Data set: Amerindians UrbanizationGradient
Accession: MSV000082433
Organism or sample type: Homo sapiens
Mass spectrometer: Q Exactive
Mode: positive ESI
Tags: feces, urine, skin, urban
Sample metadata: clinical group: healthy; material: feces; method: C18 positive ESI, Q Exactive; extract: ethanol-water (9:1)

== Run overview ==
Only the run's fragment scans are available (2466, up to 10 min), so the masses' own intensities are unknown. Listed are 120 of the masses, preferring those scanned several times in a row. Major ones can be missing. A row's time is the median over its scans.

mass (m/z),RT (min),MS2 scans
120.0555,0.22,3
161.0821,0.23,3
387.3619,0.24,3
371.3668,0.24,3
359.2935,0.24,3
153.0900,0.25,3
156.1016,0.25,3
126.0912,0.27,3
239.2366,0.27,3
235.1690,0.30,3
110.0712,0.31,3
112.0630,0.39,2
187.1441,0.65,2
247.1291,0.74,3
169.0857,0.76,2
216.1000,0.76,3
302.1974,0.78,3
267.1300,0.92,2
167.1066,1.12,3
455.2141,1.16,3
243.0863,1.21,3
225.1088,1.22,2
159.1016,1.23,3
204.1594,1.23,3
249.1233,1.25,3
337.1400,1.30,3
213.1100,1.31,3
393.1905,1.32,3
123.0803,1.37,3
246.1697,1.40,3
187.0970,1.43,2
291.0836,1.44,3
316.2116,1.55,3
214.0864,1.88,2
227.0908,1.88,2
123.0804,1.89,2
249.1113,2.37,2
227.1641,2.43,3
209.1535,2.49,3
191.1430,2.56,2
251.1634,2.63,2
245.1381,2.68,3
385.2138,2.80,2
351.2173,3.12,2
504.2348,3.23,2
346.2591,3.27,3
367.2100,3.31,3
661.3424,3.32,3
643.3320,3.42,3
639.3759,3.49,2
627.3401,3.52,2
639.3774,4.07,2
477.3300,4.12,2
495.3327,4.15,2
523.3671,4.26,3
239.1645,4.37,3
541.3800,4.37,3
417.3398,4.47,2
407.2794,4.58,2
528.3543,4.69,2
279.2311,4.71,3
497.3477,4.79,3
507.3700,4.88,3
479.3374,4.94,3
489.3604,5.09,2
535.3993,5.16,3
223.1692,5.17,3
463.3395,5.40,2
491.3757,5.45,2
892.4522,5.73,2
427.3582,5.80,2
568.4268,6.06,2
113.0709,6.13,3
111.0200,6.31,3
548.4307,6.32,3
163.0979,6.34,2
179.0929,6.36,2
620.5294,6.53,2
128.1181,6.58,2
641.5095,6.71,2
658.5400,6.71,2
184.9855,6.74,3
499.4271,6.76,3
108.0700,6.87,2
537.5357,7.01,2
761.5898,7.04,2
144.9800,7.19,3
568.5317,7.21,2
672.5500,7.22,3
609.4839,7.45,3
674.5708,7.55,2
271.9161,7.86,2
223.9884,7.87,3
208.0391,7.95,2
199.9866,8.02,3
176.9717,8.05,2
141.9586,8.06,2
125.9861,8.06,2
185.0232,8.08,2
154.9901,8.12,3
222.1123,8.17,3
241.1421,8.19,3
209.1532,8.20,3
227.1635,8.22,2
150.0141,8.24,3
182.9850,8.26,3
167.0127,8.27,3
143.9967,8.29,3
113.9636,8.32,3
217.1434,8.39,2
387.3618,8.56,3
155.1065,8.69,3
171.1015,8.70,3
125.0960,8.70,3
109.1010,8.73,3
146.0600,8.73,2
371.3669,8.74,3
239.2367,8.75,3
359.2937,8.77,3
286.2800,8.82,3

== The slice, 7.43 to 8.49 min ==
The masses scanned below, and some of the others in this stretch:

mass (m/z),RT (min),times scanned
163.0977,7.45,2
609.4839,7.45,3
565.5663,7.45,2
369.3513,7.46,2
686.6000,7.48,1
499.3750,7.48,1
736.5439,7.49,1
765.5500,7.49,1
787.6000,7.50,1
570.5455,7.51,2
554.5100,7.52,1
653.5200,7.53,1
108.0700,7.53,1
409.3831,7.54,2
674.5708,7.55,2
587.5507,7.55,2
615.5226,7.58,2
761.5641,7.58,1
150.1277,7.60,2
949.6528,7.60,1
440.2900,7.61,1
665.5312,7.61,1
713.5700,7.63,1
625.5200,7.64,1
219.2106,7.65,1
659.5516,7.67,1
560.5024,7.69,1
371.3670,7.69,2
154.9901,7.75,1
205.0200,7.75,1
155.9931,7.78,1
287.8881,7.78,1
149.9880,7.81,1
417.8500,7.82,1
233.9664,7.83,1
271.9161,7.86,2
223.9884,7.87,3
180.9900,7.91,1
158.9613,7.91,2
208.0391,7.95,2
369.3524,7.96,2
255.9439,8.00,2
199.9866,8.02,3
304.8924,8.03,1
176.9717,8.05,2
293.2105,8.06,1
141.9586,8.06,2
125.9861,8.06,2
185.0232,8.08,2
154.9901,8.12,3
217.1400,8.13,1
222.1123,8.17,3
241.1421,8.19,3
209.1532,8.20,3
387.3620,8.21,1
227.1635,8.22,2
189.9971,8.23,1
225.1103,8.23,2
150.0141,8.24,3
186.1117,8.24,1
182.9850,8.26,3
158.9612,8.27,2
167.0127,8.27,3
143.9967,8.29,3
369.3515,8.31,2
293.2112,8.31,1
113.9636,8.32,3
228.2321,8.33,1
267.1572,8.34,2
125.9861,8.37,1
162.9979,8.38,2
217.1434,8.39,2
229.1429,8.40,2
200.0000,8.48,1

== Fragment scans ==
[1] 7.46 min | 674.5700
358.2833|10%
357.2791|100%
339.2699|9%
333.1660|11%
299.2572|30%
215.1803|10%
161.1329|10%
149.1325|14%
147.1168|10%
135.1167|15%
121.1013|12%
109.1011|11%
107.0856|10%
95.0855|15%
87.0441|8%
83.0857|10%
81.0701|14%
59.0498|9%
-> C42H76NO5+; most likely C42H72O5 as [M+NH4]+. No structure assigned. Class: Steroids and steroid derivatives.
Peak formulas, by exact mass:
59.0498: C3H7O+
81.0701: C6H9+
83.0857: C6H11+
87.0441: C4H7O2+
95.0855: C7H11+
107.0856: C8H11+
109.1011: C8H13+
147.1168: C11H15+
149.1325: C11H17+
161.1329: C12H17+
215.1803: C16H23+
299.2572: C18H35O3+
339.2699: C24H35O+
357.2791: C24H37O2+
Candidates for C42H72O5 [M+NH4]+, with the chance of each:
12% CCCCCCCCC=CCCCCCCCC(=O)OC1CC2CC(O)CCC2(C)C2CCC3(C)C(C(C)CCC(=O)O)CCC3C12
6% CCCCCCCCC=CCCCCCCCC(=O)OC1CCC2(C)C(C1)CC(O)C1C2CCC2(C)C(C(C)CCC(=O)O)CCC12 (in silico)
82% other

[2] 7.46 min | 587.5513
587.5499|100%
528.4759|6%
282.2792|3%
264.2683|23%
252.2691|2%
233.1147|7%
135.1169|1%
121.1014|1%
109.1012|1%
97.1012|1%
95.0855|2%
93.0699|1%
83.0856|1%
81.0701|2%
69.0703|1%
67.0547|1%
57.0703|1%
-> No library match. No confident formula. Small ions: 95.0855 C7H11+, 81.0701 C6H9+, 67.0547 C5H7+.

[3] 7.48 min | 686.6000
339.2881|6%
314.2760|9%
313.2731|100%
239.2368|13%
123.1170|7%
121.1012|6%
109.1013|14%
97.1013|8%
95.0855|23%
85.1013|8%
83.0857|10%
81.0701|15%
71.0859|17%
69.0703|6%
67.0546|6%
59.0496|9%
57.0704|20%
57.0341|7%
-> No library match. No confident formula. Small ions: 123.1170 C9H15+, 109.1013 C8H13+, 97.1013 C7H13+, 95.0855 C7H11+, 85.1013 C6H13+, 83.0857 C6H11+, 81.0701 C6H9+, 71.0859 C5H11+, 69.0703 C5H9+, 67.0546 C5H7+, 59.0496 C3H7O+, 57.0704 C4H9+, 57.0341 C3H5O+.

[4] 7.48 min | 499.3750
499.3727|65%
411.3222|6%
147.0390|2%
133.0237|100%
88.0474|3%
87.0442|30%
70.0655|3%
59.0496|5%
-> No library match. No confident formula. Small ions: 87.0442 C4H7O2+, 59.0496 C3H7O+.

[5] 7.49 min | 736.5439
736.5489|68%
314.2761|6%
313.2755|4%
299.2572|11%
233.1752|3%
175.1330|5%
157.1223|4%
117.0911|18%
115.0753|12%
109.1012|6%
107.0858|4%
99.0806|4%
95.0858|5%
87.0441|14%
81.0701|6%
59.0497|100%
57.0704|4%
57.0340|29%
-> C44H75NNaO6+; most likely C44H75NO6 as [M+Na]+. No structure assigned. This ion alone may not settle the call.
Peak formulas, by exact mass:
57.0340: C3H5O+
57.0704: C4H9+
59.0497: C3H7O+
81.0701: C6H9+
87.0441: C4H7O2+
95.0858: C7H11+
99.0806: C6H11O+
109.1012: C8H13+
115.0753: C6H11O2+
117.0911: C6H13O2+
157.1223: C9H17O2+
175.1330: C9H19O3+
299.2572: C18H35O3+
313.2755: C19H37O3+
736.5489: C44H75NNaO6+ (precursor)

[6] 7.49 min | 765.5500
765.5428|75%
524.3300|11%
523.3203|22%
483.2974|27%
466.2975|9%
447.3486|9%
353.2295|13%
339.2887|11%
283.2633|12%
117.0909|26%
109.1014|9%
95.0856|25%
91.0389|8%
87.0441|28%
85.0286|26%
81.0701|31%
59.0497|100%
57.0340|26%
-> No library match. No confident formula. Small ions: 109.1014 C8H13+, 95.0856 C7H11+, 91.0389 C3H7O3+, 87.0441 C4H7O2+, 85.0286 C4H5O2+, 81.0701 C6H9+, 59.0497 C3H7O+, 57.0340 C3H5O+.

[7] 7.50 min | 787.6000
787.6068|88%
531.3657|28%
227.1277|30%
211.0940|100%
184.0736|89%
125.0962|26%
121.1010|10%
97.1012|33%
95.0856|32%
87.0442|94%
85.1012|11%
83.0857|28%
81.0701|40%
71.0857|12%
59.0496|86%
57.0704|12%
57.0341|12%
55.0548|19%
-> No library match. No confident formula. Small ions: 97.1012 C7H13+, 95.0856 C7H11+, 87.0442 C4H7O2+, 85.1012 C6H13+, 83.0857 C6H11+, 81.0701 C6H9+, 71.0857 C5H11+, 59.0496 C3H7O+, 57.0704 C4H9+, 57.0341 C3H5O+, 55.0548 C4H7+.

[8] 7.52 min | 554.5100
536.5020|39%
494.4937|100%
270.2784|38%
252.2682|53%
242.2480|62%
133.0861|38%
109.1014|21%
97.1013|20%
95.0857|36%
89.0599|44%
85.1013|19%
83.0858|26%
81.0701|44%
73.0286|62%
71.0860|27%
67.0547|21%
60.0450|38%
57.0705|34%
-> C34H68NO4+; most likely C34H67NO4 as [M+H]+. No structure assigned.
Peak formulas, by exact mass:
57.0705: C4H9+
60.0450: C2H6NO+
67.0547: C5H7+
71.0860: C5H11+
73.0286: C3H5O2+
81.0701: C6H9+
83.0858: C6H11+
85.1013: C6H13+
95.0857: C7H11+
97.1013: C7H13+
109.1014: C8H13+
242.2480: C15H32NO+
252.2682: C17H34N+
270.2784: C17H36NO+
494.4937: C32H64NO2+ (C2H4O2 lost)
536.5020: C34H66NO3+ (H2O lost)

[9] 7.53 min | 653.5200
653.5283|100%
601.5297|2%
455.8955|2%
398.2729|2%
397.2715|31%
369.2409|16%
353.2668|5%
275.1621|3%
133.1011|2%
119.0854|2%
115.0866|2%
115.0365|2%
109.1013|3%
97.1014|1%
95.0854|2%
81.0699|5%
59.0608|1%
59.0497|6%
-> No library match. No confident formula. Small ions: 119.0854 C9H11+, 115.0866 C5H11N2O+, 109.1013 C8H13+, 95.0854 C7H11+, 81.0699 C6H9+, 59.0497 C3H7O+.

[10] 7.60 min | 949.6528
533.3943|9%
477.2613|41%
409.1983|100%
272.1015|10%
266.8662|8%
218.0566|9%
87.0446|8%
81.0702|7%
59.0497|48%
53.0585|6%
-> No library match. No confident formula. Small ions: 87.0446 C4H7O2+, 81.0702 C6H9+, 59.0497 C3H7O+.

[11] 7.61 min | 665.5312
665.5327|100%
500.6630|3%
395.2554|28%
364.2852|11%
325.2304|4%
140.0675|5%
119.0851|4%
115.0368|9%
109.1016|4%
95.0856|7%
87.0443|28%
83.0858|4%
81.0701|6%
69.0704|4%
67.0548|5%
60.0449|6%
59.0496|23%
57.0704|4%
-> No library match. No confident formula. Small ions: 119.0851 C9H11+, 109.1016 C8H13+, 95.0856 C7H11+, 87.0443 C4H7O2+, 83.0858 C6H11+, 81.0701 C6H9+, 69.0704 C5H9+, 67.0548 C5H7+, 60.0449 C2H6NO+, 59.0496 C3H7O+, 57.0704 C4H9+.

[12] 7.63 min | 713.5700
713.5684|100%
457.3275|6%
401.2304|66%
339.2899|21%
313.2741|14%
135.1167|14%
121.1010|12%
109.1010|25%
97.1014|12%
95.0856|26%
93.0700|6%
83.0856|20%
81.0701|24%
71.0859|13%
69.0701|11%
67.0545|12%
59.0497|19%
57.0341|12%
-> Ion formula probably C45H77O6+.
Peak formulas, by exact mass:
57.0341: C3H5O+
59.0497: C3H7O+
67.0545: C5H7+
69.0701: C5H9+
71.0859: C5H11+
81.0701: C6H9+
83.0856: C6H11+
93.0700: C7H9+
95.0856: C7H11+
97.1014: C7H13+
109.1010: C8H13+
313.2741: C19H37O3+
339.2899: C21H39O3+
401.2304: C24H33O5+
713.5684: C45H77O6+ (precursor)

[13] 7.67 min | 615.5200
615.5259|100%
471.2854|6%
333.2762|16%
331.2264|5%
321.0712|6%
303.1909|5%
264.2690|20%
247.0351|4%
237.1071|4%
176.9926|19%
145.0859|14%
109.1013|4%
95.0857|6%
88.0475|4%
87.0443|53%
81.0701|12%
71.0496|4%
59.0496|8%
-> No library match. No confident formula. Small ions: 109.1013 C8H13+, 95.0857 C7H11+, 87.0443 C4H7O2+, 81.0701 C6H9+, 71.0496 C4H7O+, 59.0496 C3H7O+.

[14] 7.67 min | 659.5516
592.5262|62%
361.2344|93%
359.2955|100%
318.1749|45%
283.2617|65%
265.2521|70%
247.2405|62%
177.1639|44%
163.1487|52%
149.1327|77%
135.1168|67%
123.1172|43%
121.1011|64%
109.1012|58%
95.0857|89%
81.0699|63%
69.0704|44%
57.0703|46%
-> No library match. No confident formula. Small ions: 163.1487 C12H19+, 149.1327 C11H17+, 123.1172 C9H15+, 109.1012 C8H13+, 95.0857 C7H11+, 81.0699 C6H9+, 69.0704 C5H9+, 57.0703 C4H9+.

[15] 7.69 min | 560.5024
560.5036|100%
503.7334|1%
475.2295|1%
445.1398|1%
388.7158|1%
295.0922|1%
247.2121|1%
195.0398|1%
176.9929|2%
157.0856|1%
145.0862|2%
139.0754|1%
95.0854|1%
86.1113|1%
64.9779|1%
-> The ion is C34H67NNaO3+. This ion alone may not settle the call.

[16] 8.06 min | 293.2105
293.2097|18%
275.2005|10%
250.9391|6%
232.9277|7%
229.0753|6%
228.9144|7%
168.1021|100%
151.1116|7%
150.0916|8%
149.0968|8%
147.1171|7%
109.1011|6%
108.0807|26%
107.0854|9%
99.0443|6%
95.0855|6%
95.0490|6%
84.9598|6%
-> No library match. No confident formula. Small ions: 149.0968 C10H13O+, 147.1171 C11H15+, 109.1011 C8H13+, 107.0854 C8H11+, 95.0855 C7H11+.

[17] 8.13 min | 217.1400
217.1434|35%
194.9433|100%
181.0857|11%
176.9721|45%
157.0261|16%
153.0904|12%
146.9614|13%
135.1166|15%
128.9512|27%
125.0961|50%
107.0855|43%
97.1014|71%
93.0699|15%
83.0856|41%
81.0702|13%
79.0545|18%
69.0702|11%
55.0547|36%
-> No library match. No confident formula.

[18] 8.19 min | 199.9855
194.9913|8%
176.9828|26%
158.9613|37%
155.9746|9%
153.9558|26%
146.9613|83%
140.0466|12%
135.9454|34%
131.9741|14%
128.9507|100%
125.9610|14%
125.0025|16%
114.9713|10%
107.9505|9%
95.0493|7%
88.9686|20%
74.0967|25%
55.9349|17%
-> Reads as inorganic or metal-containing ion.

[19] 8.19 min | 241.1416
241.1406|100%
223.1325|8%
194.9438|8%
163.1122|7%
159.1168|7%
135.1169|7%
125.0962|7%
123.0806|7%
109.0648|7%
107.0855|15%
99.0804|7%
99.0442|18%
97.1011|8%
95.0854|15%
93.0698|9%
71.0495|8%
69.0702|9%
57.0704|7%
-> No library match. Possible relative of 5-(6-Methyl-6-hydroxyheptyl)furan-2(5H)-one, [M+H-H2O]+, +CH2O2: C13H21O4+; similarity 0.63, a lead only. Formula candidates: C13H21O4+, score 0.80. The first would be C13H20O4 as [M+H]+. Assuming C13H21O4+: assigned ions: 223.1325 C13H19O3+, 163.1122 C11H15O+, 159.1168 C12H15+, 125.0962 C8H13O+, 123.0806 C8H11O+, 109.0648 C7H9O+, 107.0855 C8H11+, 99.0804 C6H11O+, 99.0442 C5H7O2+, 97.1011 C7H13+, 95.0854 C7H11+, 93.0698 C7H9+, 71.0495 C4H7O+, 69.0702 C5H9+, 57.0704 C4H9+. Neutral losses: H2O to 223.1325.

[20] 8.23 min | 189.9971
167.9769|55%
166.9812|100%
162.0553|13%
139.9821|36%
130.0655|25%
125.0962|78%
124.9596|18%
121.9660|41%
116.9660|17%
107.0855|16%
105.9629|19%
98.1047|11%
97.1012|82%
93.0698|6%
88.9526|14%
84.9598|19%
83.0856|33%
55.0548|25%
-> Reads as inorganic or metal-containing ion.

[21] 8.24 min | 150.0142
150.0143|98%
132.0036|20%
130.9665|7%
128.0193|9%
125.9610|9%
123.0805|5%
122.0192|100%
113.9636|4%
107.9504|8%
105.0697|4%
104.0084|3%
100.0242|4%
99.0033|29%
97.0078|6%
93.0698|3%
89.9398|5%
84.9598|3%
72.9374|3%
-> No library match. No confident formula. Neutral losses: H2O to 132.0036, CO to 122.0192.

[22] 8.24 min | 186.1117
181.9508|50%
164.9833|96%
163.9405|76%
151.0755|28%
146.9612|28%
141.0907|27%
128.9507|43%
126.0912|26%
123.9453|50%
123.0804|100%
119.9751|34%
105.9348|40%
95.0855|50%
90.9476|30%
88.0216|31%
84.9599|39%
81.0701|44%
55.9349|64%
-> Ion formula probably C9H16NO3+. Much of the strong signal is not assigned to this ion.

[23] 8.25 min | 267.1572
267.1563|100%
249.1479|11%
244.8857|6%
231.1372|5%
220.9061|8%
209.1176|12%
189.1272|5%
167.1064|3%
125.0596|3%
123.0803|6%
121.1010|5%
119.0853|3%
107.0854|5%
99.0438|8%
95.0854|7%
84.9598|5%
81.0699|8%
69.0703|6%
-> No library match. No confident formula. Neutral losses: H2O to 249.1479, 2 H2O to 231.1372. Small ions: 119.0853 C9H11+, 107.0854 C8H11+, 95.0854 C7H11+, 81.0699 C6H9+, 69.0703 C5H9+.

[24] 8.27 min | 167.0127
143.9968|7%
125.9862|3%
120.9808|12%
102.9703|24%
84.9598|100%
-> Reads as inorganic or metal-containing ion.

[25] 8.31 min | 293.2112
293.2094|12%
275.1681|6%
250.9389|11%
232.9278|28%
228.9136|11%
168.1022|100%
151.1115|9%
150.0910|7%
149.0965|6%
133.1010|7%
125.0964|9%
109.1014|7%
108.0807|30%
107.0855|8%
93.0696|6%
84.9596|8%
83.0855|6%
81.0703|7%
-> Ion formula probably C18H29O3+. This spectrum alone may not be enough to confirm it. Much of the strong signal is not assigned to this ion.

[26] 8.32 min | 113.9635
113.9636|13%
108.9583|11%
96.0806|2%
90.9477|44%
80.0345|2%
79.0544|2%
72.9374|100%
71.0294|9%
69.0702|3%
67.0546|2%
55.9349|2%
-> Reads as iron adduct ion (FeC2H4NO+).

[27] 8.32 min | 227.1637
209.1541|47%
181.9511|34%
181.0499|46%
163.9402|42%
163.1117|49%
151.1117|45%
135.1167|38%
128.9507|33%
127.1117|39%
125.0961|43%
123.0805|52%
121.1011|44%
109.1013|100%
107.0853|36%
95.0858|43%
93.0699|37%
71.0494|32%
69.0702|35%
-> C13H23O3+; most likely C13H22O3 as [M+H]+. No structure assigned. This scan alone may not settle the call.
Peak formulas, by exact mass:
69.0702: C5H9+ (C8H14O3 lost)
71.0494: C4H7O+ (C9H16O2 lost)
93.0699: C7H9+ (C6H14O3 lost)
95.0858: C7H11+ (C6H12O3 lost)
107.0853: C8H11+ (C5H12O3 lost)
109.1013: C8H13+ (C5H10O3 lost)
123.0805: C8H11O+ (C5H12O2 lost)
125.0961: C8H13O+ (C5H10O2 lost)
127.1117: C8H15O+ (C5H8O2 lost)
151.1117: C10H15O+ (C3H8O2 lost)
163.1117: C11H15O+
209.1541: C13H21O2+ (H2O lost)

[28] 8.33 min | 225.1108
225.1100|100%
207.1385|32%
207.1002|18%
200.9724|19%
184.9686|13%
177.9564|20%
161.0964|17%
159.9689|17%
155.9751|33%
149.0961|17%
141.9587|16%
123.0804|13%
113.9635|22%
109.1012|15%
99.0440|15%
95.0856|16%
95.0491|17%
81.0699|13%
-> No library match. No confident formula. Neutral losses: H2O to 207.1002. Small ions: 109.1012 C8H13+, 95.0856 C7H11+, 81.0699 C6H9+.

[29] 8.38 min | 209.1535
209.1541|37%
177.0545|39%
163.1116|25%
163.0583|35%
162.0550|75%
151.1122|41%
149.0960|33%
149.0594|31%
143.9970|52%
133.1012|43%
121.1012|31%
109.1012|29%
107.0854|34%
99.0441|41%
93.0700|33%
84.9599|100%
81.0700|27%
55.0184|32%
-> Comes out with scan 27, and the two masses fit one molecule, C13H22O3, as [M+H]+ there and [M+H-H2O]+ here. The ion is then C13H21O2+.
Peak formulas, by exact mass:
55.0184: C3H3O+ (C10H18O lost)
81.0700: C6H9+ (C7H12O2 lost)
93.0700: C7H9+ (C6H12O2 lost)
99.0441: C5H7O2+ (C8H14 lost)
107.0854: C8H11+ (C5H10O2 lost)
109.1012: C8H13+ (C5H8O2 lost)
149.0960: C10H13O+ (C3H8O lost)
151.1122: C10H15O+ (C3H6O lost)
163.1116: C11H15O+ (C2H6O lost)
209.1541: C13H21O2+ (precursor)
Candidates for C13H20O2 [M+H]+, with the chance of each:
10% CC(=O)C=CC12OC1(C)CCCC2(C)C
6% CC(=O)C=CC1C(C)=CC(O)CC1(C)C
84% other

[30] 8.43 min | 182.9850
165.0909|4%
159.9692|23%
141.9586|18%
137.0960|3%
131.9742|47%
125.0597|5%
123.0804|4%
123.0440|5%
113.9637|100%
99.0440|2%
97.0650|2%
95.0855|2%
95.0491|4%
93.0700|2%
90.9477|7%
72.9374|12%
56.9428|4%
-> Reads as iron adduct ion (FeC5H7N2O2+).

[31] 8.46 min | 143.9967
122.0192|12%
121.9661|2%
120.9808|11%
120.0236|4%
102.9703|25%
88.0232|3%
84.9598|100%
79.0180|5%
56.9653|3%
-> Reads as inorganic or metal-containing ion.

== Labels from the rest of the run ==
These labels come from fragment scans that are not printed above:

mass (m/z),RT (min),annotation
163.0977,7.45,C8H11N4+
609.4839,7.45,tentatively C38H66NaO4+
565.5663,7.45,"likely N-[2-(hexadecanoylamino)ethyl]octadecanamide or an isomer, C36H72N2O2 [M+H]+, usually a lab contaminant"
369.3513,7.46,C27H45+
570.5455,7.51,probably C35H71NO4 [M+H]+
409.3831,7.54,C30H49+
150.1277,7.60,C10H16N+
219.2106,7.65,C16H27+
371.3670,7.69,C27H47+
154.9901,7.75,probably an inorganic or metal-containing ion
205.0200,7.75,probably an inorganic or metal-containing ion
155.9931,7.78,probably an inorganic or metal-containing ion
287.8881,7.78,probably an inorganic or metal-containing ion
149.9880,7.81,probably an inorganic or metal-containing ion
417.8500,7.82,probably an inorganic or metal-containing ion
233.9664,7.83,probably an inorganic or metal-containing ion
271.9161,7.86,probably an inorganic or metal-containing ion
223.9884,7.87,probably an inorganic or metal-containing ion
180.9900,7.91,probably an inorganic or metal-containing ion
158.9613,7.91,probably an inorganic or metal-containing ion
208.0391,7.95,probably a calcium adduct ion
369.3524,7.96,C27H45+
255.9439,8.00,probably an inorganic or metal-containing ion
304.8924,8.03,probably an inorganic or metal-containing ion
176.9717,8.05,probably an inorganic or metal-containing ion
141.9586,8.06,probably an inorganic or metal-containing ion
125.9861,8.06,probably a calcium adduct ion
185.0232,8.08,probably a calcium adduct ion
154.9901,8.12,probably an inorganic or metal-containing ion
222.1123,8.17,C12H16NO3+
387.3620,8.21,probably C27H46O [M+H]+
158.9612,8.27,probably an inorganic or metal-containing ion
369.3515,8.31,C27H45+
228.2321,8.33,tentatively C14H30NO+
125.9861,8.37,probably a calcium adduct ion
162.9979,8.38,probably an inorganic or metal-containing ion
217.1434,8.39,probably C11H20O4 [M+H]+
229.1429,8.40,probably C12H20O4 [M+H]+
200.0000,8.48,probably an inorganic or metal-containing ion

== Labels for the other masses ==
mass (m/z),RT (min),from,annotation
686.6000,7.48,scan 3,not assigned
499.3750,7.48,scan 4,not assigned
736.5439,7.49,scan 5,probably C44H75NO6 [M+Na]+
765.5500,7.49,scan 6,not assigned
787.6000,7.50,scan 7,not assigned
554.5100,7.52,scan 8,probably C34H67NO4 [M+H]+
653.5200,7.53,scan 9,not assigned
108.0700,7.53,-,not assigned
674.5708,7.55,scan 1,probably C42H72O5 [M+NH4]+
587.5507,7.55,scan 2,not assigned
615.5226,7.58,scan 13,not assigned
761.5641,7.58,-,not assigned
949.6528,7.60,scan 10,not assigned
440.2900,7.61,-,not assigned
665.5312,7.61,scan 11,not assigned
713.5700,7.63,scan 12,tentatively C45H77O6+
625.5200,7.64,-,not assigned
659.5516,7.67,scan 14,not assigned
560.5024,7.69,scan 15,probably C34H67NNaO3+
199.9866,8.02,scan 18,probably an inorganic or metal-containing ion
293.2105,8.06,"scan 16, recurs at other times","not assigned (perhaps background, or a peak's tail)"
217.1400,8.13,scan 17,not assigned
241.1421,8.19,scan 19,not assigned
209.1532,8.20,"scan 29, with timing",probably [M+H-H2O]+ of the molecule that gives 227.1635 (C13H22O3)
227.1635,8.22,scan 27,probably C13H22O3 [M+H]+
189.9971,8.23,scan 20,probably an inorganic or metal-containing ion
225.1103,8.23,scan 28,not assigned
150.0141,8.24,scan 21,not assigned
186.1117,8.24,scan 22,tentatively C9H16NO3+ (the spectrum may be mixed)
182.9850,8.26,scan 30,probably an iron adduct ion
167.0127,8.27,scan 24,probably an inorganic or metal-containing ion
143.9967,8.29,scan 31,probably an inorganic or metal-containing ion
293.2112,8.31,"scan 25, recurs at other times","tentatively C18H29O3+ (the spectrum may be mixed) (perhaps background, or a peak's tail)"
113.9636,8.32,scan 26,probably an iron adduct ion
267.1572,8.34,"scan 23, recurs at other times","not assigned (perhaps background, or a peak's tail)"

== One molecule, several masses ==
- At 8.22 min, 2 masses probably come from one molecule, C13H22O3: 227.1635 [M+H]+ and 209.1532 [M+H-H2O]+.